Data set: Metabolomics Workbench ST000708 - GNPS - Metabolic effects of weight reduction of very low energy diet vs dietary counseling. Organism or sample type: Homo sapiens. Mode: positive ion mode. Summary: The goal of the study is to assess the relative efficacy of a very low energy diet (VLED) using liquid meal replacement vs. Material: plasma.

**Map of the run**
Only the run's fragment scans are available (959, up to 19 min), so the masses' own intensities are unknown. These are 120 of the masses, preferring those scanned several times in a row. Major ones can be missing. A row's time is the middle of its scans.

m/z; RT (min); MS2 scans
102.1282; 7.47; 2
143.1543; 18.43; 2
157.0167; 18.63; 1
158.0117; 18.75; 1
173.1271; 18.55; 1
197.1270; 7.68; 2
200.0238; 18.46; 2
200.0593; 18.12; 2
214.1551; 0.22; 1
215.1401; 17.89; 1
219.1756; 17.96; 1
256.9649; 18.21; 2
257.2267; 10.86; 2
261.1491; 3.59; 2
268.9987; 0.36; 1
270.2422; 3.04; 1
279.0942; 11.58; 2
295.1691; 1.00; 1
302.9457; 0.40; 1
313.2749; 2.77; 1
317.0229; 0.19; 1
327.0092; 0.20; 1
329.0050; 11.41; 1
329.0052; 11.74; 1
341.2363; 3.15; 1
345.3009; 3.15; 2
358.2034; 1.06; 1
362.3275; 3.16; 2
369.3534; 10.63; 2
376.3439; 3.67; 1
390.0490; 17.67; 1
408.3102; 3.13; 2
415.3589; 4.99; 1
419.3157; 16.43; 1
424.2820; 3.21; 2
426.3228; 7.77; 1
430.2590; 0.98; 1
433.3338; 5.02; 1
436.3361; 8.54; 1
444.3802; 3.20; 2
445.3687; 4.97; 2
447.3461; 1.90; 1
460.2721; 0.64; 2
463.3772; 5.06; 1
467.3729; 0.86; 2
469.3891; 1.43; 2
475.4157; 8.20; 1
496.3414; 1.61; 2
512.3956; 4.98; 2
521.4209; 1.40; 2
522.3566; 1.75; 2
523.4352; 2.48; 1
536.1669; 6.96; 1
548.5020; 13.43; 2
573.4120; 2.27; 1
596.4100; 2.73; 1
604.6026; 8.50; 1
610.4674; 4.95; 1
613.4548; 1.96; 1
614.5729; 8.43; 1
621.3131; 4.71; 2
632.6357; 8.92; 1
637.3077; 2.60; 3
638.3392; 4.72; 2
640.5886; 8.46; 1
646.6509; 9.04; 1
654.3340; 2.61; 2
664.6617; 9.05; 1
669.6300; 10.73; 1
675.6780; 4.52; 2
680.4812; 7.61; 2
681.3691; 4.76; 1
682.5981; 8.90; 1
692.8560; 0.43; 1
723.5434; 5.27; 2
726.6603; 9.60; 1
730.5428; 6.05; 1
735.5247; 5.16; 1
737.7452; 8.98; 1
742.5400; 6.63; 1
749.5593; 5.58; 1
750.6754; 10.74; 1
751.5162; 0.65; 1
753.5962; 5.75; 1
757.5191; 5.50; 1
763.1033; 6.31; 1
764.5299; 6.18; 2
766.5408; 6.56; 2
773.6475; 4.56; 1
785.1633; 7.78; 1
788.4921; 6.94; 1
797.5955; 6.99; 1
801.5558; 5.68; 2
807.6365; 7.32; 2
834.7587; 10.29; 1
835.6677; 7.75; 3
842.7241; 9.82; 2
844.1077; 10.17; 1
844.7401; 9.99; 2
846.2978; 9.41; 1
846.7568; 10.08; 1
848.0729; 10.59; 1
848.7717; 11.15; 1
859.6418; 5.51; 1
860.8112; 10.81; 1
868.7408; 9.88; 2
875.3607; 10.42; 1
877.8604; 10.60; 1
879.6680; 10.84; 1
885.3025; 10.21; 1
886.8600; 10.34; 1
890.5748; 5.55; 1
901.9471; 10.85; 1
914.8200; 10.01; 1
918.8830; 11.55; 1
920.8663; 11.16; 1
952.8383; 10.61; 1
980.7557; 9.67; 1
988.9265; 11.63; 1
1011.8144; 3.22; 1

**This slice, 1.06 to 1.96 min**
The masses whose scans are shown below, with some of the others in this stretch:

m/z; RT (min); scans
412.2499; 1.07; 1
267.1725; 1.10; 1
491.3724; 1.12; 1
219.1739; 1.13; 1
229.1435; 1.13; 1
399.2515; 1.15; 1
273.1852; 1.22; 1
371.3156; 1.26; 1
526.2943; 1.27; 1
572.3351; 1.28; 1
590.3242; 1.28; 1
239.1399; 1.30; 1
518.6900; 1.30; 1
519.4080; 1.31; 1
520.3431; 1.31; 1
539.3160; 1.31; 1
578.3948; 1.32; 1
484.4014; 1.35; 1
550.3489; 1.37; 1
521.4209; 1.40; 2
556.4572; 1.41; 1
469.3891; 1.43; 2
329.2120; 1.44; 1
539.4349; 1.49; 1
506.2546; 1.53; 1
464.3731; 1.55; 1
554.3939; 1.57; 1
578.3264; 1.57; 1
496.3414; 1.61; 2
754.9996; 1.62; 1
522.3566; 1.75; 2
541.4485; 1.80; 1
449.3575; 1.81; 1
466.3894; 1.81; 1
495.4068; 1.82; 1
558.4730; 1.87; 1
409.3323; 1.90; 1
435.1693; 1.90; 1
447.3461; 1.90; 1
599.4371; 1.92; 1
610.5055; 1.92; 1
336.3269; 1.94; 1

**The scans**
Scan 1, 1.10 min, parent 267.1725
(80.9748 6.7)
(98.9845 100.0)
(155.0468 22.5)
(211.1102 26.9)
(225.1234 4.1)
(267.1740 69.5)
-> Tributyl phosphate, CCCCOP(=O)(OCCCC)OCCCC; C12H27O4P, [M+H]+. No standard was run. Likely class: Organic phosphoric acids and derivatives.
Candidates for C12H27O4P [M+H]+, with the chance of each:
- Tributyl phosphate, CCCCOP(=O)(OCCCC)OCCCC: 0.90
- something else: 0.10
Peak formulas, by exact mass:
- 80.9748 = H2O3P+
- 98.9845 = H4O4P+
- 155.0468 = C4H12O4P+
- 211.1102 = C8H20O4P+ (piece *OP(=O)(OCCCC)OCCCC)
- 267.1740 = precursor

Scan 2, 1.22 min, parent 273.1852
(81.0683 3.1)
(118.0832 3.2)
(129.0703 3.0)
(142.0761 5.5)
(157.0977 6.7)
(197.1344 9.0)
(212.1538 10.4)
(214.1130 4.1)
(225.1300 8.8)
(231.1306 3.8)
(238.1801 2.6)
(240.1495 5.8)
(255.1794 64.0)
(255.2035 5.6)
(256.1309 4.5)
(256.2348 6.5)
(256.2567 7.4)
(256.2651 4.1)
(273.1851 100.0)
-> The ion is C18H25O2+.

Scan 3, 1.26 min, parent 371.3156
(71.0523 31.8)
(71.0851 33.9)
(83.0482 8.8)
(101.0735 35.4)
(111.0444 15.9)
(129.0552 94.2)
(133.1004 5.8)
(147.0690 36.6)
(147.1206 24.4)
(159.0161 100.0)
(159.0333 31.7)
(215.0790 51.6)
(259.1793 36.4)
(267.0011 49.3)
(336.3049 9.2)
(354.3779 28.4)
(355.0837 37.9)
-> The ion is C22H43O4+. A better scan would help confirm this.

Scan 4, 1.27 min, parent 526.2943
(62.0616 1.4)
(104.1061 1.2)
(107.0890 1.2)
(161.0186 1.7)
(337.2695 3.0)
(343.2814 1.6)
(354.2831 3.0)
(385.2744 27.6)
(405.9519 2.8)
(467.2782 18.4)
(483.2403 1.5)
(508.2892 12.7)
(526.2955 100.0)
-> LPE 22:6, C27H44NO7P, [M+H]+; lysophosphatidylethanolamine by its class-specific fragments.
Peak formulas, by exact mass:
- 385.2744 = C25H37O3+
- 467.2782 = C25H42NO5P+•
- 526.2955 = precursor

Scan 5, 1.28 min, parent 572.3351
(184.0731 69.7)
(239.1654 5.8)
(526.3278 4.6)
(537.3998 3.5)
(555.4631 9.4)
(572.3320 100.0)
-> Ion formula probably C29H51NO8P+.
Peak formulas, by exact mass:
- 184.0731 = C5H15NO4P+
- 239.1654 = C14H23O3+
- 526.3278 = C28H49NO6P+ (CH2O2 lost)
- 572.3320 = precursor

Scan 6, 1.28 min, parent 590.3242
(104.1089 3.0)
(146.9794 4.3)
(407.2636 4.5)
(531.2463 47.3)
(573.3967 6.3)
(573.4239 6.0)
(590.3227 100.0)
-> Likely the lipid LPC 22:6 (C30H50NO7P, [M+Na]+).
Peak formulas, by exact mass:
- 531.2463 = C27H41NaO7P+ (C3H9N lost)
- 590.3227 = precursor

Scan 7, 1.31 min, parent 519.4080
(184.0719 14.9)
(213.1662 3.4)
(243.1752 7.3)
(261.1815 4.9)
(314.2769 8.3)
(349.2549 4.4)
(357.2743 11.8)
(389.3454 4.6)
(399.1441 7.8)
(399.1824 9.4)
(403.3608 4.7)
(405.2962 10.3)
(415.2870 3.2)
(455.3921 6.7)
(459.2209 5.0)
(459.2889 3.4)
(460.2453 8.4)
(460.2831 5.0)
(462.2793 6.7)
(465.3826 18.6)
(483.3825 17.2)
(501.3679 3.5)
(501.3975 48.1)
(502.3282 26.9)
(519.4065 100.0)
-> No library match. No formula scored well. Mass differences fit H2O to 501.3975, CH2O2 + H2O to 455.3921.

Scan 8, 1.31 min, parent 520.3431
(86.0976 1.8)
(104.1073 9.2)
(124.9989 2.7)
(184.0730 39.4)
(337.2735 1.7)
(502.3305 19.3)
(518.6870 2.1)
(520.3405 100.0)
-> LPC 18:2, C26H50NO7P, [M+H]+; lysophosphatidylcholine by its class-specific fragments.
Peak formulas, by exact mass:
- 86.0976 = C5H12N+
- 104.1073 = C5H14NO+
- 184.0730 = C5H15NO4P+
- 337.2735 = C21H37O3+
- 502.3305 = C26H49NO6P+ (H2O lost)
- 520.3405 = precursor

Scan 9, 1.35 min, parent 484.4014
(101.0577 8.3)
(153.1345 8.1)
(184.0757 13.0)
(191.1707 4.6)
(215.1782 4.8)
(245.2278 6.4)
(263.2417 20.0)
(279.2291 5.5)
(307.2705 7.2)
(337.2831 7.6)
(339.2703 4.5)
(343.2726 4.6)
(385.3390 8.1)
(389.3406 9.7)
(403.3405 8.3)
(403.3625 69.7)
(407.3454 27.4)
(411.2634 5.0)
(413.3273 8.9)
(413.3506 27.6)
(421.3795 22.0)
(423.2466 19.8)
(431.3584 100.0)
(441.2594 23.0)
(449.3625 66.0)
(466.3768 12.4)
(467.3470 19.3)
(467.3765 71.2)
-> Ion formula probably C28H54NO5+.
Peak formulas, by exact mass:
- 245.2278 = C18H29+
- 389.3406 = C26H45O2+
- 403.3405 = C23H47O5+ (C5H7N lost)
- 413.3273 = C24H45O5+ (C4H9N lost)
- 449.3625 = C28H49O4+ (H2O + NH3 lost)
- 467.3765 = C28H51O5+ (NH3 lost)

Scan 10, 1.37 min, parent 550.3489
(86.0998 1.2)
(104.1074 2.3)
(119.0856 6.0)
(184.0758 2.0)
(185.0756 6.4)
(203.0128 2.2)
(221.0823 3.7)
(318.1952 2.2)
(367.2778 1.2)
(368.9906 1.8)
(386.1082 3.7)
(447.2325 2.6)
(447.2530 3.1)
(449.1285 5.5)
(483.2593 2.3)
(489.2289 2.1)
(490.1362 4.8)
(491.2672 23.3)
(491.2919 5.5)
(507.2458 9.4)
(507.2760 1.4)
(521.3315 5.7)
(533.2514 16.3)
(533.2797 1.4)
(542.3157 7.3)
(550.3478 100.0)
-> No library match. No formula scored well. By mass alone: 119.0856 C9H11+, 104.1074 C5H14NO+.

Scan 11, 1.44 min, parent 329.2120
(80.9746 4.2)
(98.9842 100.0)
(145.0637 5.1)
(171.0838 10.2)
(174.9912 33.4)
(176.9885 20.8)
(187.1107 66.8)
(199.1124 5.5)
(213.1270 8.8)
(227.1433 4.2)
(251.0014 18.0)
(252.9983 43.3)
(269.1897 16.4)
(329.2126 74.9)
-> C21H29O3+; most likely C21H28O3 as [M+H]+. No structure assigned.

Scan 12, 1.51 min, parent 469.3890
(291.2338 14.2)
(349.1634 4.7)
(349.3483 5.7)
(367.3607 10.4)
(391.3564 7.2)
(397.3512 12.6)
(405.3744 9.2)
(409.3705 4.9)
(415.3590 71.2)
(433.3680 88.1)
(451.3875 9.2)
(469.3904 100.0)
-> C28H53O5+; most likely C28H52O5 as [M+H]+. No structure assigned.
Peak formulas, by exact mass:
- 349.3483 = C24H45O+
- 367.3607 = C24H47O2+
- 391.3564 = C26H47O2+ (C2H6O3 lost)
- 405.3744 = C27H49O2+ (CH2O2 + H2O lost)
- 409.3705 = C26H49O3+ (C2H4O2 lost)
- 415.3590 = C28H47O2+ (3 H2O lost)
- 433.3680 = C28H49O3+ (2 H2O lost)
- 469.3904 = precursor

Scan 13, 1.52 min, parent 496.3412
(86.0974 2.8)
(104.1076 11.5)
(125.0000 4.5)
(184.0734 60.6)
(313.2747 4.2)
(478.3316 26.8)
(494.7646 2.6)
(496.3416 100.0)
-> Fragments are those of a lysophosphatidylcholine. Mass fits LPC 16:0, C24H50NO7P, as [M+H]+. Branching and the place of the chain on the backbone are not determined.
Peak formulas, by exact mass:
- 86.0974 = C5H12N+
- 104.1076 = C5H14NO+
- 125.0000 = C2H6O4P+
- 184.0734 = C5H15NO4P+
- 313.2747 = C19H37O3+
- 478.3316 = C24H49NO6P+ (H2O lost)
- 496.3416 = precursor

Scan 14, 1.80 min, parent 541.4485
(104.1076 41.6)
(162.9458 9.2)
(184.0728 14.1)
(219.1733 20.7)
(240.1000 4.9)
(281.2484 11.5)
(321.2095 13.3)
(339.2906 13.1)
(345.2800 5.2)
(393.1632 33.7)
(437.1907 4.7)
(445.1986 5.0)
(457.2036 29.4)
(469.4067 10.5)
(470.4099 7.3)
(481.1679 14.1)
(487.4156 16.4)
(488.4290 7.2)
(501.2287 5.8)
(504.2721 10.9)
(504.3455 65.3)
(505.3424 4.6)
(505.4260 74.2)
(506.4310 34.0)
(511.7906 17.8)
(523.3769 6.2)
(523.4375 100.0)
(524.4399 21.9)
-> Ion formula probably C32H61O6+.
Peak formulas, by exact mass:
- 219.1733 = C15H23O+
- 281.2484 = C18H33O2+
- 339.2906 = C21H39O3+
- 469.4067 = C32H53O2+
- 487.4156 = C32H55O3+ (3 H2O lost)
- 505.4260 = C32H57O4+ (2 H2O lost)
- 523.4375 = C32H59O5+ (H2O lost)

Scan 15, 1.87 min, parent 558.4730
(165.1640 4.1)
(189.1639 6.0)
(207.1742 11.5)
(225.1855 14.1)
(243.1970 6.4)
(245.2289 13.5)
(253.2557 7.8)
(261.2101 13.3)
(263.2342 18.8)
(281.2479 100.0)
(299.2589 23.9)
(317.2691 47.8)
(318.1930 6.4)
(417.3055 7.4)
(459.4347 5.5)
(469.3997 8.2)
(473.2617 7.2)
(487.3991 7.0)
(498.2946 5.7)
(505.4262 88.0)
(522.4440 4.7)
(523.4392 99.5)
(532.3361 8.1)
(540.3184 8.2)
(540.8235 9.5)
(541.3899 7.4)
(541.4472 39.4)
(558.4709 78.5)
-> Ion formula probably C32H64NO6+.
Peak formulas, by exact mass:
- 165.1640 = C12H21+
- 189.1639 = C14H21+
- 207.1742 = C14H23O+
- 225.1855 = C14H25O2+
- 243.1970 = C14H27O3+
- 245.2289 = C18H29+
- 261.2101 = C17H27NO+•
- 281.2479 = C18H33O2+
- 299.2589 = C18H35O3+
- 317.2691 = C18H37O4+
- 318.1930 = C15H28NO6+
- 487.3991 = C28H55O6+ (C4H9N lost)
- 505.4262 = C32H57O4+ (2 H2O + NH3 lost)
- 523.4392 = C32H59O5+ (H2O + NH3 lost)
- 541.4472 = C32H61O6+ (NH3 lost)
- 558.4709 = precursor

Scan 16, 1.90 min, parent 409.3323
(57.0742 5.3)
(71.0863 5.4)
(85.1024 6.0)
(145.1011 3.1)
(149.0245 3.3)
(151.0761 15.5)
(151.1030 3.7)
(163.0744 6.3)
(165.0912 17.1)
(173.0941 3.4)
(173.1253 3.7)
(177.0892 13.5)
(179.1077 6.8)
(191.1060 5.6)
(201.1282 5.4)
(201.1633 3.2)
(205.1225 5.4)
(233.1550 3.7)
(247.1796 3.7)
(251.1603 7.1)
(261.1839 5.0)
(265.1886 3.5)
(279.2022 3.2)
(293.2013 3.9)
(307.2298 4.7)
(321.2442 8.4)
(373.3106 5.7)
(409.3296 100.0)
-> Ion formula probably C25H45O4+. A better scan would help confirm this.

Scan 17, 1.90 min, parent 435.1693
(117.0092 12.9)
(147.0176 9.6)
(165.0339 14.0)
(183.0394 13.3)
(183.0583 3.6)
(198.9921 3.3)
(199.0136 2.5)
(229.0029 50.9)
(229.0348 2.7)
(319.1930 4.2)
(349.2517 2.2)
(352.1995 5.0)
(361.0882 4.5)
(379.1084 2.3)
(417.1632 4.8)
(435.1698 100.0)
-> C19H33O7P2+; most likely C19H32O7P2 as [M+H]+. No structure assigned. Likely class: Benzene and substituted derivatives.
Candidates for C19H32O7P2 [M+H]+, with the chance of each:
- CC(C)(C)c1ccc(OP2OCC(CO)(COP(O)O)CO2)c(C(C)(C)C)c1 (in silico): 0.20
- something else: 0.80
Peak formulas, by exact mass:
- 198.9921 = C4H9O5P2+
- 229.0029 = C5H11O6P2+
- 319.1930 = C19H27O4+
- 379.1084 = C15H25O7P2+ (C4H8 lost)
- 417.1632 = C19H31O6P2+ (H2O lost)
- 435.1698 = precursor

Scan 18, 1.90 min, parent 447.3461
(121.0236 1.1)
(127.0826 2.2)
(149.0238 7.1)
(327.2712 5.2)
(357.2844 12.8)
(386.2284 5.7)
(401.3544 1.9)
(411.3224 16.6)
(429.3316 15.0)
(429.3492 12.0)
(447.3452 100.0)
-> Ion formula probably C28H47O4+. A better scan would help confirm this.

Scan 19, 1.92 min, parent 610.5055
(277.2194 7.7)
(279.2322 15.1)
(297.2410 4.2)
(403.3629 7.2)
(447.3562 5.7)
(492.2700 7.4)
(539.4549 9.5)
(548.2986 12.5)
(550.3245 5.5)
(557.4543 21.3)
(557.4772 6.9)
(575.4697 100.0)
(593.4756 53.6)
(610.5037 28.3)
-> C36H68NO6+; most likely C36H64O6 as [M+NH4]+. No structure assigned.
Peak formulas, by exact mass:
- 279.2322 = C18H31O2+
- 297.2410 = C18H33O3+
- 557.4543 = C36H61O4+ (2 H2O + NH3 lost)
- 557.4772 = C33H65O6+ (C3H3N lost)
- 575.4697 = C36H63O5+ (H2O + NH3 lost)
- 593.4756 = C36H65O6+ (NH3 lost)
- 610.5037 = precursor

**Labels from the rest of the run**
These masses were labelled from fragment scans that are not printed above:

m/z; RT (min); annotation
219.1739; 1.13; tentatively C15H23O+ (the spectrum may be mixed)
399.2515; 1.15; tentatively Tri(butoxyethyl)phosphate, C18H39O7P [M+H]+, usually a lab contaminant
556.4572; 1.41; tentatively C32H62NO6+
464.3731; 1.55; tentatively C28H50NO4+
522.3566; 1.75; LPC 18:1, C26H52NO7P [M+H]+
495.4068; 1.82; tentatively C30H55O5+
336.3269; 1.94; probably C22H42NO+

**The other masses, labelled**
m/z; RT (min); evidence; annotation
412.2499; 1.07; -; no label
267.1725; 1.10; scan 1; Tributyl phosphate, C12H27O4P [M+H]+, usually a lab contaminant
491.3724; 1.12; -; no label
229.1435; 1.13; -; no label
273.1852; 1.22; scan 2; probably C18H25O2+
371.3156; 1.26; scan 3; probably C22H43O4+
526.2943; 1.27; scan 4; LPE 22:6, C27H44NO7P [M+H]+
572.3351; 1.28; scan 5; tentatively C29H51NO8P+
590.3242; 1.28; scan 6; likely LPC 22:6, C30H50NO7P [M+Na]+
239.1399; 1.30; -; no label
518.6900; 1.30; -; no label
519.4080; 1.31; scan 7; no label
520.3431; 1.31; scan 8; LPC 18:2, C26H50NO7P [M+H]+
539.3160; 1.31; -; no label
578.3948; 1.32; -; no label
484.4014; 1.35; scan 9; tentatively C28H54NO5+
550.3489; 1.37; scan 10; no label
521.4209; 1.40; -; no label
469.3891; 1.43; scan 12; probably C28H52O5 [M+H]+
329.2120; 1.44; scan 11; probably C21H28O3 [M+H]+
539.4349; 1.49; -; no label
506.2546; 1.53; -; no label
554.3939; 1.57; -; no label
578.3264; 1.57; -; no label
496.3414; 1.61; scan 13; LPC 16:0, C24H50NO7P [M+H]+
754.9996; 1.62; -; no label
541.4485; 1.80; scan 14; tentatively C32H61O6+
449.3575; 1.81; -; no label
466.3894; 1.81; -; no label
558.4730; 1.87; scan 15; tentatively C32H64NO6+
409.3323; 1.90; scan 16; tentatively C25H45O4+
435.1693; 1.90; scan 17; probably C19H32O7P2 [M+H]+
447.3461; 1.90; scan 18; tentatively C28H47O4+
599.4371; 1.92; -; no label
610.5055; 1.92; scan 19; probably C36H64O6 [M+NH4]+